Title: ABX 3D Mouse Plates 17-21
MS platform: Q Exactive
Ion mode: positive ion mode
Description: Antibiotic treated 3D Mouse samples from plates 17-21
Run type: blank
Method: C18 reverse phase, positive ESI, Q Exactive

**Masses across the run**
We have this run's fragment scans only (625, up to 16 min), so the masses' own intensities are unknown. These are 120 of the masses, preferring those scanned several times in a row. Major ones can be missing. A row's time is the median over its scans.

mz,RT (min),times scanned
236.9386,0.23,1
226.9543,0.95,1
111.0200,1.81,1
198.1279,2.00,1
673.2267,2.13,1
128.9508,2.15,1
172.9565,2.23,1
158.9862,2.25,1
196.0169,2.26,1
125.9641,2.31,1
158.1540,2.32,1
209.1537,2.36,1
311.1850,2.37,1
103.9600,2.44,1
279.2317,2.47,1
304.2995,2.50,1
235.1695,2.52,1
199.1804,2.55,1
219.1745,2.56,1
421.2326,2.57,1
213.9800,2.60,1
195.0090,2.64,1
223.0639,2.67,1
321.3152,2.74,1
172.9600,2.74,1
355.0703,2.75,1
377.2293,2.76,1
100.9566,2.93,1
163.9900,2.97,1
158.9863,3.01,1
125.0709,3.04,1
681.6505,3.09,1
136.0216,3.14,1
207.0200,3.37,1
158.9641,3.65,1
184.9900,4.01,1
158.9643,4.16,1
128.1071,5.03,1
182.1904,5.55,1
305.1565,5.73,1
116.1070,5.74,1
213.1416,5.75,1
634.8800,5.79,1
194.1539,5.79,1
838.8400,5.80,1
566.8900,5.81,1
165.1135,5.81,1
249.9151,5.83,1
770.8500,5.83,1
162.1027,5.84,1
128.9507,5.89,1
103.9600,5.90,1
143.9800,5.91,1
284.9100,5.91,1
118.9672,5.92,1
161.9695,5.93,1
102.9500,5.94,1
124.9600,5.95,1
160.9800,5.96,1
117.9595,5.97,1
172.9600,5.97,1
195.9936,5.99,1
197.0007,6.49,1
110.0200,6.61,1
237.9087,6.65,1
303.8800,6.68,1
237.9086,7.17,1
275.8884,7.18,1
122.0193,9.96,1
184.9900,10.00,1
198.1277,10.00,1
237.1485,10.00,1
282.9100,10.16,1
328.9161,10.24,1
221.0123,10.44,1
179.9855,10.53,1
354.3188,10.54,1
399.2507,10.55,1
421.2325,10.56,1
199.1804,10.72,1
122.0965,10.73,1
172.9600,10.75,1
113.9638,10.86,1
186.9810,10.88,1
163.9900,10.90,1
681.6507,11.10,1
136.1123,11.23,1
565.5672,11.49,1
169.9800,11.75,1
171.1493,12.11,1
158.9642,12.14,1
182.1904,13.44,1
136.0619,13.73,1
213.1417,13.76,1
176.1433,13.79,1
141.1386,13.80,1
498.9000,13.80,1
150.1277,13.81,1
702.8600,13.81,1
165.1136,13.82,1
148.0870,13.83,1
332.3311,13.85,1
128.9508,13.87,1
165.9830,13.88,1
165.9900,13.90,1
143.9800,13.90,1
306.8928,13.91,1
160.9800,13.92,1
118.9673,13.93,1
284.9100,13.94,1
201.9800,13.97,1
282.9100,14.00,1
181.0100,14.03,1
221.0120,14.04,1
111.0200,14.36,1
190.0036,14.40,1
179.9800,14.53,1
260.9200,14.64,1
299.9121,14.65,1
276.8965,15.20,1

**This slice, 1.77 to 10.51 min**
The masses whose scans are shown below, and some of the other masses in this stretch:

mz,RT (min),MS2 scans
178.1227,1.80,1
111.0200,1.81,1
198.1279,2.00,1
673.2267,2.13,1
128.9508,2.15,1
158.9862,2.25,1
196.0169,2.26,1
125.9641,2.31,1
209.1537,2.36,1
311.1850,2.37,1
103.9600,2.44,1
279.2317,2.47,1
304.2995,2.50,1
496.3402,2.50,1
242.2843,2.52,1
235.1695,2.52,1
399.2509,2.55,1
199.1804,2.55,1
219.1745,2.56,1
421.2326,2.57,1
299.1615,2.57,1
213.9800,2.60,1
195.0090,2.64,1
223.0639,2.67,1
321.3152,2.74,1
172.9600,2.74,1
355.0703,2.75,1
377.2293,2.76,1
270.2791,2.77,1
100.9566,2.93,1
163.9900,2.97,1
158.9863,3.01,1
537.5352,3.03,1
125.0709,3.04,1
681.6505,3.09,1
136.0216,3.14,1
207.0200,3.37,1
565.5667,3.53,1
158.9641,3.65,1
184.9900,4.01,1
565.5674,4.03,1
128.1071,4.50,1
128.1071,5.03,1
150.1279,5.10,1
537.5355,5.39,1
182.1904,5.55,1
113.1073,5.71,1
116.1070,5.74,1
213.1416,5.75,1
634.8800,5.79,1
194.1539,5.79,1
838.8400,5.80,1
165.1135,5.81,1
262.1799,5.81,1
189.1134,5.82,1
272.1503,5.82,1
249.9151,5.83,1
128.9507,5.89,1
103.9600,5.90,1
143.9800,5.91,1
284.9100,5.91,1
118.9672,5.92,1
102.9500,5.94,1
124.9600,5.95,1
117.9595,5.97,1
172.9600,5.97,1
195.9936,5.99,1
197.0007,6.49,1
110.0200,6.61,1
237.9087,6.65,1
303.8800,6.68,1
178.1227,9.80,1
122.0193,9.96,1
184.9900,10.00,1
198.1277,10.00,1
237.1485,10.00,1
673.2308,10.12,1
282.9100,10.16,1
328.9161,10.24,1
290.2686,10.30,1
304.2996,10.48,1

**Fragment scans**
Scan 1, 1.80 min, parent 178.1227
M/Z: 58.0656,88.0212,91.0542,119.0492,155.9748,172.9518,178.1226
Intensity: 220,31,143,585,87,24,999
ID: Ion formula C11H16NO+; adduct and structure open.
Chance of each structure for C11H16NO [M]+:
(3-formylphenyl)methyl-trimethylazanium, C[N+](C)(C)Cc1cccc(C=O)c1 (18%)
(2-formylphenyl)methyl-trimethylazanium, C[N+](C)(C)Cc1ccccc1C=O (18%)
trimethyl(phenacyl)azanium, C[N+](C)(C)CC(=O)c1ccccc1 (16%)
(4-formylphenyl)methyl-trimethylazanium, C[N+](C)(C)Cc1ccc(C=O)cc1 (4%)
not listed (44%)
Annotated peaks:
58.0656 = C3H8N+
91.0542 = C7H7+
119.0492 = C8H7O+
178.1226 = C11H16NO+ precursor

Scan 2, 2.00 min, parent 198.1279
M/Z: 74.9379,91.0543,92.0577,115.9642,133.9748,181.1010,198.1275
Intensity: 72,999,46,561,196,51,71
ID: Ion formula C14H16N+; adduct and structure open. Likely class: Benzene and substituted derivatives.
Annotated peaks:
91.0543 = C7H7+
181.1010 = C14H13+
198.1275 = C14H16N+ precursor

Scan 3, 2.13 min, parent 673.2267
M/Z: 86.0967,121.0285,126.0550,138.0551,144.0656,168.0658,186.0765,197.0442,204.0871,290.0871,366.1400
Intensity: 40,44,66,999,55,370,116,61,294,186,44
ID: Ion formula C25H41N2O19+; adduct and structure open. Likely class: Organooxygen compounds.
Chance of each structure for C25H42N2O20 [M+H-H2O]+:
beta-Neup5Gc-(2->6)-Galp-(1->4)-GlcpNAc, CC(=O)NC1C(O)OC(CO)C(OC2OC(COC3(C(=O)O)CC(O)C(NC(=O)CO)C(C(O)C(O)CO)O3)C(O)C(O)C2O)C1O (9%)
alpha-Neup5Gc-(2->3)-Galp-(1->4)-GlcNAcp, CC(=O)NC1C(O)OC(CO)C(OC2OC(CO)C(O)C(OC3(C(=O)O)CC(O)C(NC(=O)CO)C(C(O)C(O)CO)O3)C2O)C1O (4%)
not listed (87%)
Annotated peaks:
86.0967 = C5H12N+
121.0285 = C7H5O2+
126.0550 = C6H8NO2+
138.0551 = C7H8NO2+
144.0656 = C6H10NO3+
168.0658 = C8H10NO3+
186.0765 = C8H12NO4+
197.0442 = C9H9O5+
204.0871 = C8H14NO5+
290.0871 = C11H16NO8+
366.1400 = C14H24NO10+

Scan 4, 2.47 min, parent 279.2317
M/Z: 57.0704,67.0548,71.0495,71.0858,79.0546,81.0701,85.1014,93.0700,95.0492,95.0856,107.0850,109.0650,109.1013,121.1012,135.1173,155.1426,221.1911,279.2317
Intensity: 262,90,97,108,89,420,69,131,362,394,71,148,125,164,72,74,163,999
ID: Ion formula C18H31O2+; adduct and structure open.
Annotated peaks:
57.0704 = C4H9+
67.0548 = C5H7+
71.0495 = C4H7O+
71.0858 = C5H11+
79.0546 = C6H7+
81.0701 = C6H9+
85.1014 = C6H13+
93.0700 = C7H9+
95.0492 = C6H7O+
95.0856 = C7H11+
107.0850 = C8H11+
109.0650 = C7H9O+
109.1013 = C8H13+
121.1012 = C9H13+
135.1173 = C10H15+
155.1426 = C10H19O+
221.1911 = C15H25O+
279.2317 = C18H31O2+ precursor

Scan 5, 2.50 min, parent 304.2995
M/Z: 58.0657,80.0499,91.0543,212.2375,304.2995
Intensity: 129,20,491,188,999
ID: Ion formula C21H38N+; adduct and structure open. Likely class: Benzene and substituted derivatives.
Annotated peaks:
58.0657 = C3H8N+
80.0499 = C5H6N+
91.0543 = C7H7+
212.2375 = C14H30N+
304.2995 = C21H38N+ precursor

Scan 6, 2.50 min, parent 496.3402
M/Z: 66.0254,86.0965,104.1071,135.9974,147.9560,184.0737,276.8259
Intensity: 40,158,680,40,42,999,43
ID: Lipid: LPC 16:0 (C24H50NO7P, [M+H]+).
Annotated peaks:
86.0965 = C5H12N+
104.1071 = C5H14NO+
184.0737 = C5H15NO4P+

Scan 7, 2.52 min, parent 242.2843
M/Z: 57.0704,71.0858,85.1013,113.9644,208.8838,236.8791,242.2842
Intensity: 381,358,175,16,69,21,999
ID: Ion formula C16H36N+; adduct and structure open. Likely class: Organonitrogen compounds.
Annotated peaks:
57.0704 = C4H9+
71.0858 = C5H11+
85.1013 = C6H13+
242.2842 = C16H36N+ precursor

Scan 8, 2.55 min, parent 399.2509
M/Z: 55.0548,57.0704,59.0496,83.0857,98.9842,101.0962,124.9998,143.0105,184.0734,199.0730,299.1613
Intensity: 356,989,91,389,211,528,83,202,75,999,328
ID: Tentatively Tri(butoxyethyl)phosphate, CCCCOCCOP(=O)(OCCOCCCC)OCCOCCCC (C18H39O7P, [M+H]+). Likely class: Organic phosphoric acids and derivatives.
Chance of each structure for C18H39O7P [M+H]+:
Tri(butoxyethyl)phosphate, CCCCOCCOP(=O)(OCCOCCCC)OCCOCCCC (51%)
not listed (49%)
Annotated peaks:
55.0548 = C4H7+
57.0704 = C4H9+
59.0496 = C3H7O+
83.0857 = C6H11+
98.9842 = H4O4P+
101.0962 = C6H13O+
124.9998 = C2H6O4P+
143.0105 = C2H8O5P+
199.0730 = C6H16O5P+
299.1613 = C12H28O6P+

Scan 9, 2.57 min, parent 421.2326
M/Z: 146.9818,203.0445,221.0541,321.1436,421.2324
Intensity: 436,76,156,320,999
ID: Elutes with scan 8, and the two masses fit one molecule, C18H39O7P, as [M+H]+ there and [M+Na]+ here. So this ion is probably C18H39NaO7P+.
Annotated peaks:
146.9818 = C2H5NaO4P+
203.0445 = C6H13NaO4P+
221.0541 = C6H15NaO5P+
321.1436 = C12H27NaO6P+
421.2324 = C18H39NaO7P+ precursor

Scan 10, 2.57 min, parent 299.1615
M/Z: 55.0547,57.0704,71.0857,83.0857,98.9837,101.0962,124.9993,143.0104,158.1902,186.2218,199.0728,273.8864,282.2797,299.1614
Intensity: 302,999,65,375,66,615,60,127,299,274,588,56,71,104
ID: C12H27O6P, seen as [M+H]+. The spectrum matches Bis(2-butoxyethyl) hydrogen phosphate, CCCCOCCOP(=O)(O)OCCOCCCC (MSI level 2).
Annotated peaks:
55.0547 = C4H7+
57.0704 = C4H9+ from *CCCC
83.0857 = C6H11+
98.9837 = H4O4P+
101.0962 = C6H13O+ from *CCOCCCC
143.0104 = C2H8O5P+
199.0728 = C6H16O5P+ from *OP(=O)(O)OCCOCCCC
299.1614 = C12H28O6P+ precursor

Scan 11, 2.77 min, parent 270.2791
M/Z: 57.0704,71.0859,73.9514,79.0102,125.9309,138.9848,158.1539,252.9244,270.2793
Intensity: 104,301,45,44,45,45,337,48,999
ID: Likely formula C17H35NO ([M+H]+, ion C17H36NO+).
Chance of each structure for C17H35NO [M+H]+:
N,N-bis(2-ethylhexyl)formamide, CCCCC(CC)CN(C=O)CC(CC)CCCC (15%)
N,N-dioctylformamide, CCCCCCCCN(C=O)CCCCCCCC (6%)
N-octylnonanamide, CCCCCCCCNC(=O)CCCCCCCC (4%)
not listed (75%)
Annotated peaks:
57.0704 = C4H9+
71.0859 = C5H11+
158.1539 = C9H20NO+
270.2793 = C17H36NO+ precursor

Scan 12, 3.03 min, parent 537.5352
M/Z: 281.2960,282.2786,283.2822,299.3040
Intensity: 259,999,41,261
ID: Likely formula C34H68N2O2 ([M+H]+, ion C34H69N2O2+). Likely class: Fatty Acyls.
Chance of each structure for C34H68N2O2 [M+H]+:
N-[2-(hexadecanoylamino)ethyl]hexadecanamide, CCCCCCCCCCCCCCCC(=O)NCCNC(=O)CCCCCCCCCCCCCCC (51%)
not listed (49%)
Annotated peaks:
281.2960 = C18H37N2+
282.2786 = C18H36NO+

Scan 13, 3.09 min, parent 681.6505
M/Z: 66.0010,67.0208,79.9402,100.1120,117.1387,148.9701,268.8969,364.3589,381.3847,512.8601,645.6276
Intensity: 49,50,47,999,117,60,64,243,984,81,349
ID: Likely formula C42H84N2O4 ([M+H]+, ion C42H85N2O4+). Likely class: Fatty Acyls.
Annotated peaks:
100.1120 = C6H14N+
117.1387 = C6H17N2+
364.3589 = C24H46NO+
381.3847 = C24H49N2O+
645.6276 = C42H81N2O2+

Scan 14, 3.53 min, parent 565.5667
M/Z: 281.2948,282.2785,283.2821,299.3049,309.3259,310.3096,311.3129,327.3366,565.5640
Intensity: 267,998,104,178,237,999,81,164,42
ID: Likely formula C36H72N2O2 ([M+H]+, ion C36H73N2O2+). Likely class: Fatty Acyls.
Chance of each structure for C36H72N2O2 [M+H]+:
N-[2-(hexadecanoylamino)ethyl]octadecanamide, CCCCCCCCCCCCCCCCCC(=O)NCCNC(=O)CCCCCCCCCCCCCCC (55%)
not listed (45%)
Annotated peaks:
281.2948 = C18H37N2+
282.2785 = C18H36NO+
299.3049 = C18H39N2O+
309.3259 = C20H41N2+
310.3096 = C20H40NO+
327.3366 = C20H43N2O+
565.5640 = C36H73N2O2+ precursor

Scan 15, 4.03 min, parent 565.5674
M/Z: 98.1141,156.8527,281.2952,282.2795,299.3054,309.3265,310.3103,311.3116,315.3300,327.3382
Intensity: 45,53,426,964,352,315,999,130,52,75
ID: Likely formula C36H72N2O2 ([M+H]+, ion C36H73N2O2+). Likely class: Fatty Acyls.
Chance of each structure for C36H72N2O2 [M+H]+:
N-[2-(hexadecanoylamino)ethyl]octadecanamide, CCCCCCCCCCCCCCCCCC(=O)NCCNC(=O)CCCCCCCCCCCCCCC (55%)
not listed (45%)
Annotated peaks:
281.2952 = C18H37N2+
282.2795 = C18H36NO+
299.3054 = C18H39N2O+
309.3265 = C20H41N2+
310.3103 = C20H40NO+
327.3382 = C20H43N2O+

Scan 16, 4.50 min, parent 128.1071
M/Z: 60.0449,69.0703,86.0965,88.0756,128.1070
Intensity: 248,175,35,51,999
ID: Likely formula C7H13NO ([M+H]+, ion C7H14NO+).
Chance of each structure:
N-cyclopentylacetamide, CC(=O)NC1CCCC1 as [M+H]+ (28%)
N-(cyclobutylmethyl)acetamide, CC(=O)NCC1CCC1 as [M+H]+ (4%)
N-(5-hydroxypentyl)acetamide, CC(=O)NCCCCCO as [M+H-H2O]+ (in silico) (4%)
not listed (64%)
Annotated peaks:
60.0449 = C2H6NO+
69.0703 = C5H9+
86.0965 = C5H12N+
88.0756 = C4H10NO+
128.1070 = C7H14NO+ precursor

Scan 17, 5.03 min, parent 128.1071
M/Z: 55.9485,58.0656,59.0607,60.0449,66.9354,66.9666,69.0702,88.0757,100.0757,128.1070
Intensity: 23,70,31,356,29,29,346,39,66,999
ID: Ion formula C7H14NO+; adduct and structure open.
Chance of each structure for C7H13NO [M+H]+:
N-cyclopentylacetamide, CC(=O)NC1CCCC1 (9%)
2,4,4-trimethyl-5,6-dihydro-1,3-oxazine, CC1=NC(C)(C)CCO1 (4%)
not listed (87%)
Annotated peaks:
58.0656 = C3H8N+
60.0449 = C2H6NO+
69.0702 = C5H9+
88.0757 = C4H10NO+
100.0757 = C5H10NO+
128.1070 = C7H14NO+ precursor

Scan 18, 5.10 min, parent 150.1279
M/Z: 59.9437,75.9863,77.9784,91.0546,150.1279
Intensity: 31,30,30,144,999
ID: Ion formula C10H16N+; adduct and structure open. Likely class: Benzene and substituted derivatives.
Annotated peaks:
91.0546 = C7H7+
150.1279 = C10H16N+ precursor

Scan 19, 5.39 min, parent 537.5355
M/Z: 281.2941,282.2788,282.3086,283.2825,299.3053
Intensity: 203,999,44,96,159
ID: Likely formula C34H68N2O2 ([M+H]+, ion C34H69N2O2+). Likely class: Fatty Acyls.
Chance of each structure for C34H68N2O2 [M+H]+:
N-[2-(hexadecanoylamino)ethyl]hexadecanamide, CCCCCCCCCCCCCCCC(=O)NCCNC(=O)CCCCCCCCCCCCCCC (50%)
not listed (50%)
Annotated peaks:
281.2941 = C18H37N2+
282.2788 = C18H36NO+
299.3053 = C18H39N2O+

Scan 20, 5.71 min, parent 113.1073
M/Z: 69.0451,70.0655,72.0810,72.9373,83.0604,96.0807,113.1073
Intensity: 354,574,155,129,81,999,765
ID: Likely formula C6H12N2 ([M+H]+, ion C6H13N2+).
Annotated peaks:
69.0451 = C3H5N2+
70.0655 = C4H8N+
72.0810 = C4H10N+
83.0604 = C4H7N2+
96.0807 = C6H10N+
113.1073 = C6H13N2+ precursor

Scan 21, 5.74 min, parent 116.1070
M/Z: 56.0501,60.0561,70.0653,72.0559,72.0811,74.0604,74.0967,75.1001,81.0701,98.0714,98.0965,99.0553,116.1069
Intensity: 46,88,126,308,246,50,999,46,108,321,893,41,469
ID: Ion formula C6H14NO+; adduct and structure open. Likely class: Organooxygen compounds.
Annotated peaks:
56.0501 = C3H6N+
70.0653 = C4H8N+
72.0811 = C4H10N+
74.0967 = C4H12N+
81.0701 = C6H9+
98.0965 = C6H12N+
116.1069 = C6H14NO+ precursor

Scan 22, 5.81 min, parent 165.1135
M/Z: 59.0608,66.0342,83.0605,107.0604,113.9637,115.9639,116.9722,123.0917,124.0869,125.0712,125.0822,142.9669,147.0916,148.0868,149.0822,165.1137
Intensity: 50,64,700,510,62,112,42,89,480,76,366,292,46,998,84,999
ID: Ion formula C8H13N4+; adduct and structure open.
Annotated peaks:
59.0608 = C2H7N2+
66.0342 = C4H4N+
83.0605 = C4H7N2+
107.0604 = C6H7N2+
123.0917 = C7H11N2+
124.0869 = C6H10N3+
125.0822 = C5H9N4+
148.0868 = C8H10N3+
149.0822 = C7H9N4+
165.1137 = C8H13N4+ precursor

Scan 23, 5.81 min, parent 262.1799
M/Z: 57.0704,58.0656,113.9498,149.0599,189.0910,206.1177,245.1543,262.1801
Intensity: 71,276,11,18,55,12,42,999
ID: Ion formula C16H24NO2+; adduct and structure open.
Annotated peaks:
57.0704 = C4H9+
58.0656 = C3H8N+
149.0599 = C9H9O2+
189.0910 = C12H13O2+
206.1177 = C12H16NO2+
245.1543 = C16H21O2+
262.1801 = C16H24NO2+ precursor

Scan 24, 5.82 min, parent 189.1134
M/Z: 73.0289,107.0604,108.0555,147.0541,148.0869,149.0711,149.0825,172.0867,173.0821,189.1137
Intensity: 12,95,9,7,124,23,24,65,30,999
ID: Ion formula C10H13N4+; adduct and structure open.
Annotated peaks:
107.0604 = C6H7N2+
108.0555 = C5H6N3+
148.0869 = C8H10N3+
149.0825 = C7H9N4+
172.0867 = C10H10N3+
173.0821 = C9H9N4+
189.1137 = C10H13N4+ precursor

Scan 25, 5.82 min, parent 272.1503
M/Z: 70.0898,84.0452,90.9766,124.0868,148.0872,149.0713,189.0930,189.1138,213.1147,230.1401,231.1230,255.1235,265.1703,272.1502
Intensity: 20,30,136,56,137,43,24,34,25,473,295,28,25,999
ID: Ion formula C14H18N5O+; adduct and structure open. Another ion of the same compound would help confirm this.
Annotated peaks:
84.0452 = C4H6NO+
124.0868 = C6H10N3+
148.0872 = C8H10N3+
149.0713 = C8H9N2O+
189.1138 = C10H13N4+
230.1401 = C12H16N5+
231.1230 = C12H15N4O+
255.1235 = C14H15N4O+
272.1502 = C14H18N5O+ precursor

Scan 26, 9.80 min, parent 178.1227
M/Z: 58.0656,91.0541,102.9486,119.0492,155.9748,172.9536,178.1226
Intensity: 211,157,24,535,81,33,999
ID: Ion formula C11H16NO+; adduct and structure open.
Chance of each structure for C11H16NO [M]+:
(3-formylphenyl)methyl-trimethylazanium, C[N+](C)(C)Cc1cccc(C=O)c1 (18%)
(2-formylphenyl)methyl-trimethylazanium, C[N+](C)(C)Cc1ccccc1C=O (18%)
trimethyl(phenacyl)azanium, C[N+](C)(C)CC(=O)c1ccccc1 (16%)
(4-formylphenyl)methyl-trimethylazanium, C[N+](C)(C)Cc1ccc(C=O)cc1 (4%)
not listed (44%)
Annotated peaks:
58.0656 = C3H8N+
91.0541 = C7H7+
119.0492 = C8H7O+
178.1226 = C11H16NO+ precursor

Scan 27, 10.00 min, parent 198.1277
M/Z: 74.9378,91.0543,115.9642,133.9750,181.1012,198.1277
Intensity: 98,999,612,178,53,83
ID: Ion formula C14H16N+; adduct and structure open. Likely class: Benzene and substituted derivatives.
Annotated peaks:
91.0543 = C7H7+
181.1012 = C14H13+
198.1277 = C14H16N+ precursor

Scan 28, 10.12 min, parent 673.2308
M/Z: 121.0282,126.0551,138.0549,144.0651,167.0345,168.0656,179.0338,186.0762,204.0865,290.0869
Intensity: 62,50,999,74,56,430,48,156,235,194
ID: Ion formula C25H41N2O19+; adduct and structure open. Likely class: Organooxygen compounds.
Chance of each structure for C25H42N2O20 [M+H-H2O]+:
beta-Neup5Gc-(2->6)-Galp-(1->4)-GlcpNAc, CC(=O)NC1C(O)OC(CO)C(OC2OC(COC3(C(=O)O)CC(O)C(NC(=O)CO)C(C(O)C(O)CO)O3)C(O)C(O)C2O)C1O (9%)
alpha-Neup5Gc-(2->3)-Galp-(1->4)-GlcNAcp, CC(=O)NC1C(O)OC(CO)C(OC2OC(CO)C(O)C(OC3(C(=O)O)CC(O)C(NC(=O)CO)C(C(O)C(O)CO)O3)C2O)C1O (4%)
not listed (87%)
Annotated peaks:
121.0282 = C7H5O2+
126.0551 = C6H8NO2+
138.0549 = C7H8NO2+
144.0651 = C6H10NO3+
167.0345 = C8H7O4+
168.0656 = C8H10NO3+
179.0338 = C9H7O4+
186.0762 = C8H12NO4+
204.0865 = C8H14NO5+
290.0869 = C11H16NO8+

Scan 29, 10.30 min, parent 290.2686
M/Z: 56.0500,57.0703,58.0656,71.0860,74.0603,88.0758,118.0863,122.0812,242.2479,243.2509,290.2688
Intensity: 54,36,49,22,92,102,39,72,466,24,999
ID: Ion formula C16H36NO3+; adduct and structure open. Likely class: Organonitrogen compounds.
Annotated peaks:
56.0500 = C3H6N+
57.0703 = C4H9+
58.0656 = C3H8N+
71.0860 = C5H11+
74.0603 = C3H8NO+
88.0758 = C4H10NO+
118.0863 = C5H12NO2+
122.0812 = C4H12NO3+
242.2479 = C15H32NO+
290.2688 = C16H36NO3+ precursor

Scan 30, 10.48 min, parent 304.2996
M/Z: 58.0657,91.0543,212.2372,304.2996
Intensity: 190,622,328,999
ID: [M]+ of C21H38N: Benzododecinium, CCCCCCCCCCCC[N+](C)(C)Cc1ccccc1, or an isomer much like it. Likely class: Benzene and substituted derivatives.
Chance of each structure for C21H38N [M]+:
Benzododecinium, CCCCCCCCCCCC[N+](C)(C)Cc1ccccc1 (48%)
not listed (52%)
Annotated peaks:
58.0657 = C3H8N+
91.0543 = C7H7+
212.2372 = C14H30N+
304.2996 = C21H38N+ precursor

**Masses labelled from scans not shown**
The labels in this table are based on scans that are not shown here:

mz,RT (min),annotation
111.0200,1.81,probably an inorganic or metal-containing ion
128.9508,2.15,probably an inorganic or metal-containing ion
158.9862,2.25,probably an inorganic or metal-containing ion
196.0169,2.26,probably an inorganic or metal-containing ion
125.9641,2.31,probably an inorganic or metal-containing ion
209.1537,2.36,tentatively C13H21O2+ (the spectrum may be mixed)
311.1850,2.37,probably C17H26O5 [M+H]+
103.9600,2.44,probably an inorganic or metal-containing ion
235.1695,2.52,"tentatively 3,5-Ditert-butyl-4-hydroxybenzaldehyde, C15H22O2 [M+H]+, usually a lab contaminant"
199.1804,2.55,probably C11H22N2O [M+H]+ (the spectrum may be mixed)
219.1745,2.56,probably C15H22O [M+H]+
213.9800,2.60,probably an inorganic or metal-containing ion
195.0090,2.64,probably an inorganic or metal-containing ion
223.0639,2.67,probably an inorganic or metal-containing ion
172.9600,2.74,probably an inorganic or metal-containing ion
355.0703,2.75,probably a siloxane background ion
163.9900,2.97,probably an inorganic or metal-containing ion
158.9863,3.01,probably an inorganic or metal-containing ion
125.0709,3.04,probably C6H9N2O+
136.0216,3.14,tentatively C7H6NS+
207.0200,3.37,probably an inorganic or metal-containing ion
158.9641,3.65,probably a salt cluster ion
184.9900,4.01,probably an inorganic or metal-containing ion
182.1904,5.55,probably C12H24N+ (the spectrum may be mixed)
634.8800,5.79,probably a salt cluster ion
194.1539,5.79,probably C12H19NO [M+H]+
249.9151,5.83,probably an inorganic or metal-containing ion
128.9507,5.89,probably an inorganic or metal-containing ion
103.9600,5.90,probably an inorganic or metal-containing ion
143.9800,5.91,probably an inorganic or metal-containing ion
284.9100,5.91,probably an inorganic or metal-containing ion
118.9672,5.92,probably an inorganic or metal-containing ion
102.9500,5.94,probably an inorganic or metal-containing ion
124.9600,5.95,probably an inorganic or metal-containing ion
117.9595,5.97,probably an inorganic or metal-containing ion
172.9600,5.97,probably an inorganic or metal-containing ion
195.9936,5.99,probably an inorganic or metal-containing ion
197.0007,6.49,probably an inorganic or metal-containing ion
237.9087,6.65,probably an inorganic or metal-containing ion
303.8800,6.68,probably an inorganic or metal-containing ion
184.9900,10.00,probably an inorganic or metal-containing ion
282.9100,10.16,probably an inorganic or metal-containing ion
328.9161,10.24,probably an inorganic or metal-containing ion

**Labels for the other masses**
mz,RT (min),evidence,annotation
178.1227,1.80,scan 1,C11H16NO+
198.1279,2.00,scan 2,C14H16N+
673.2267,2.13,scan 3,C25H41N2O19+
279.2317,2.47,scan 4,C18H31O2+
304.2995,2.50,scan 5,C21H38N+
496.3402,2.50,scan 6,"LPC 16:0, C24H50NO7P [M+H]+"
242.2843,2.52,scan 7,C16H36N+
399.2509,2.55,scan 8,"tentatively Tri(butoxyethyl)phosphate, C18H39O7P [M+H]+, usually a lab contaminant"
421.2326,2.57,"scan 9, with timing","probably [M+Na]+ of the molecule that gives 399.2509 (tentatively Tri(butoxyethyl)phosphate), usually a lab contaminant"
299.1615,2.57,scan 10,"putatively Bis(2-butoxyethyl) hydrogen phosphate, C12H27O6P [M+H]+, usually a lab contaminant"
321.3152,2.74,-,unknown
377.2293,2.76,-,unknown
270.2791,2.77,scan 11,probably C17H35NO [M+H]+
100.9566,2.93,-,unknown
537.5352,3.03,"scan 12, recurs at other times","probably C34H68N2O2 [M+H]+ (perhaps background, or a peak's tail)"
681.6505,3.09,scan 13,probably C42H84N2O4 [M+H]+
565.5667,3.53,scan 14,probably C36H72N2O2 [M+H]+
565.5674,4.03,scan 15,probably C36H72N2O2 [M+H]+
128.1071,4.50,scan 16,probably C7H13NO [M+H]+
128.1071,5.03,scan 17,C7H14NO+
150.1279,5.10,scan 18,C10H16N+
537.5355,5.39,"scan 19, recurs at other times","probably C34H68N2O2 [M+H]+ (perhaps background, or a peak's tail)"
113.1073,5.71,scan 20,probably C6H12N2 [M+H]+
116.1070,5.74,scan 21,C6H14NO+
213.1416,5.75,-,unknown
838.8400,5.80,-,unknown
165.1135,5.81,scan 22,C8H13N4+
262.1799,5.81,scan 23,C16H24NO2+
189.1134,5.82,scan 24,C10H13N4+
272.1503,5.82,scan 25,probably C14H18N5O+
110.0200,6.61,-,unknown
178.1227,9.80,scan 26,C11H16NO+
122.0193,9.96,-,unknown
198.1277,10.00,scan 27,C14H16N+
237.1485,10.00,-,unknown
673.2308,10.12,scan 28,C25H41N2O19+
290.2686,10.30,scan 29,C16H36NO3+
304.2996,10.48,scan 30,"Benzododecinium or an isomer, C21H38N [M]+, usually a lab contaminant"

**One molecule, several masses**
- At 2.55 min, 2 masses probably come from one molecule, tentatively Tri(butoxyethyl)phosphate (C18H39O7P), usually a lab contaminant: 399.2509 [M+H]+ and 421.2326 [M+Na]+.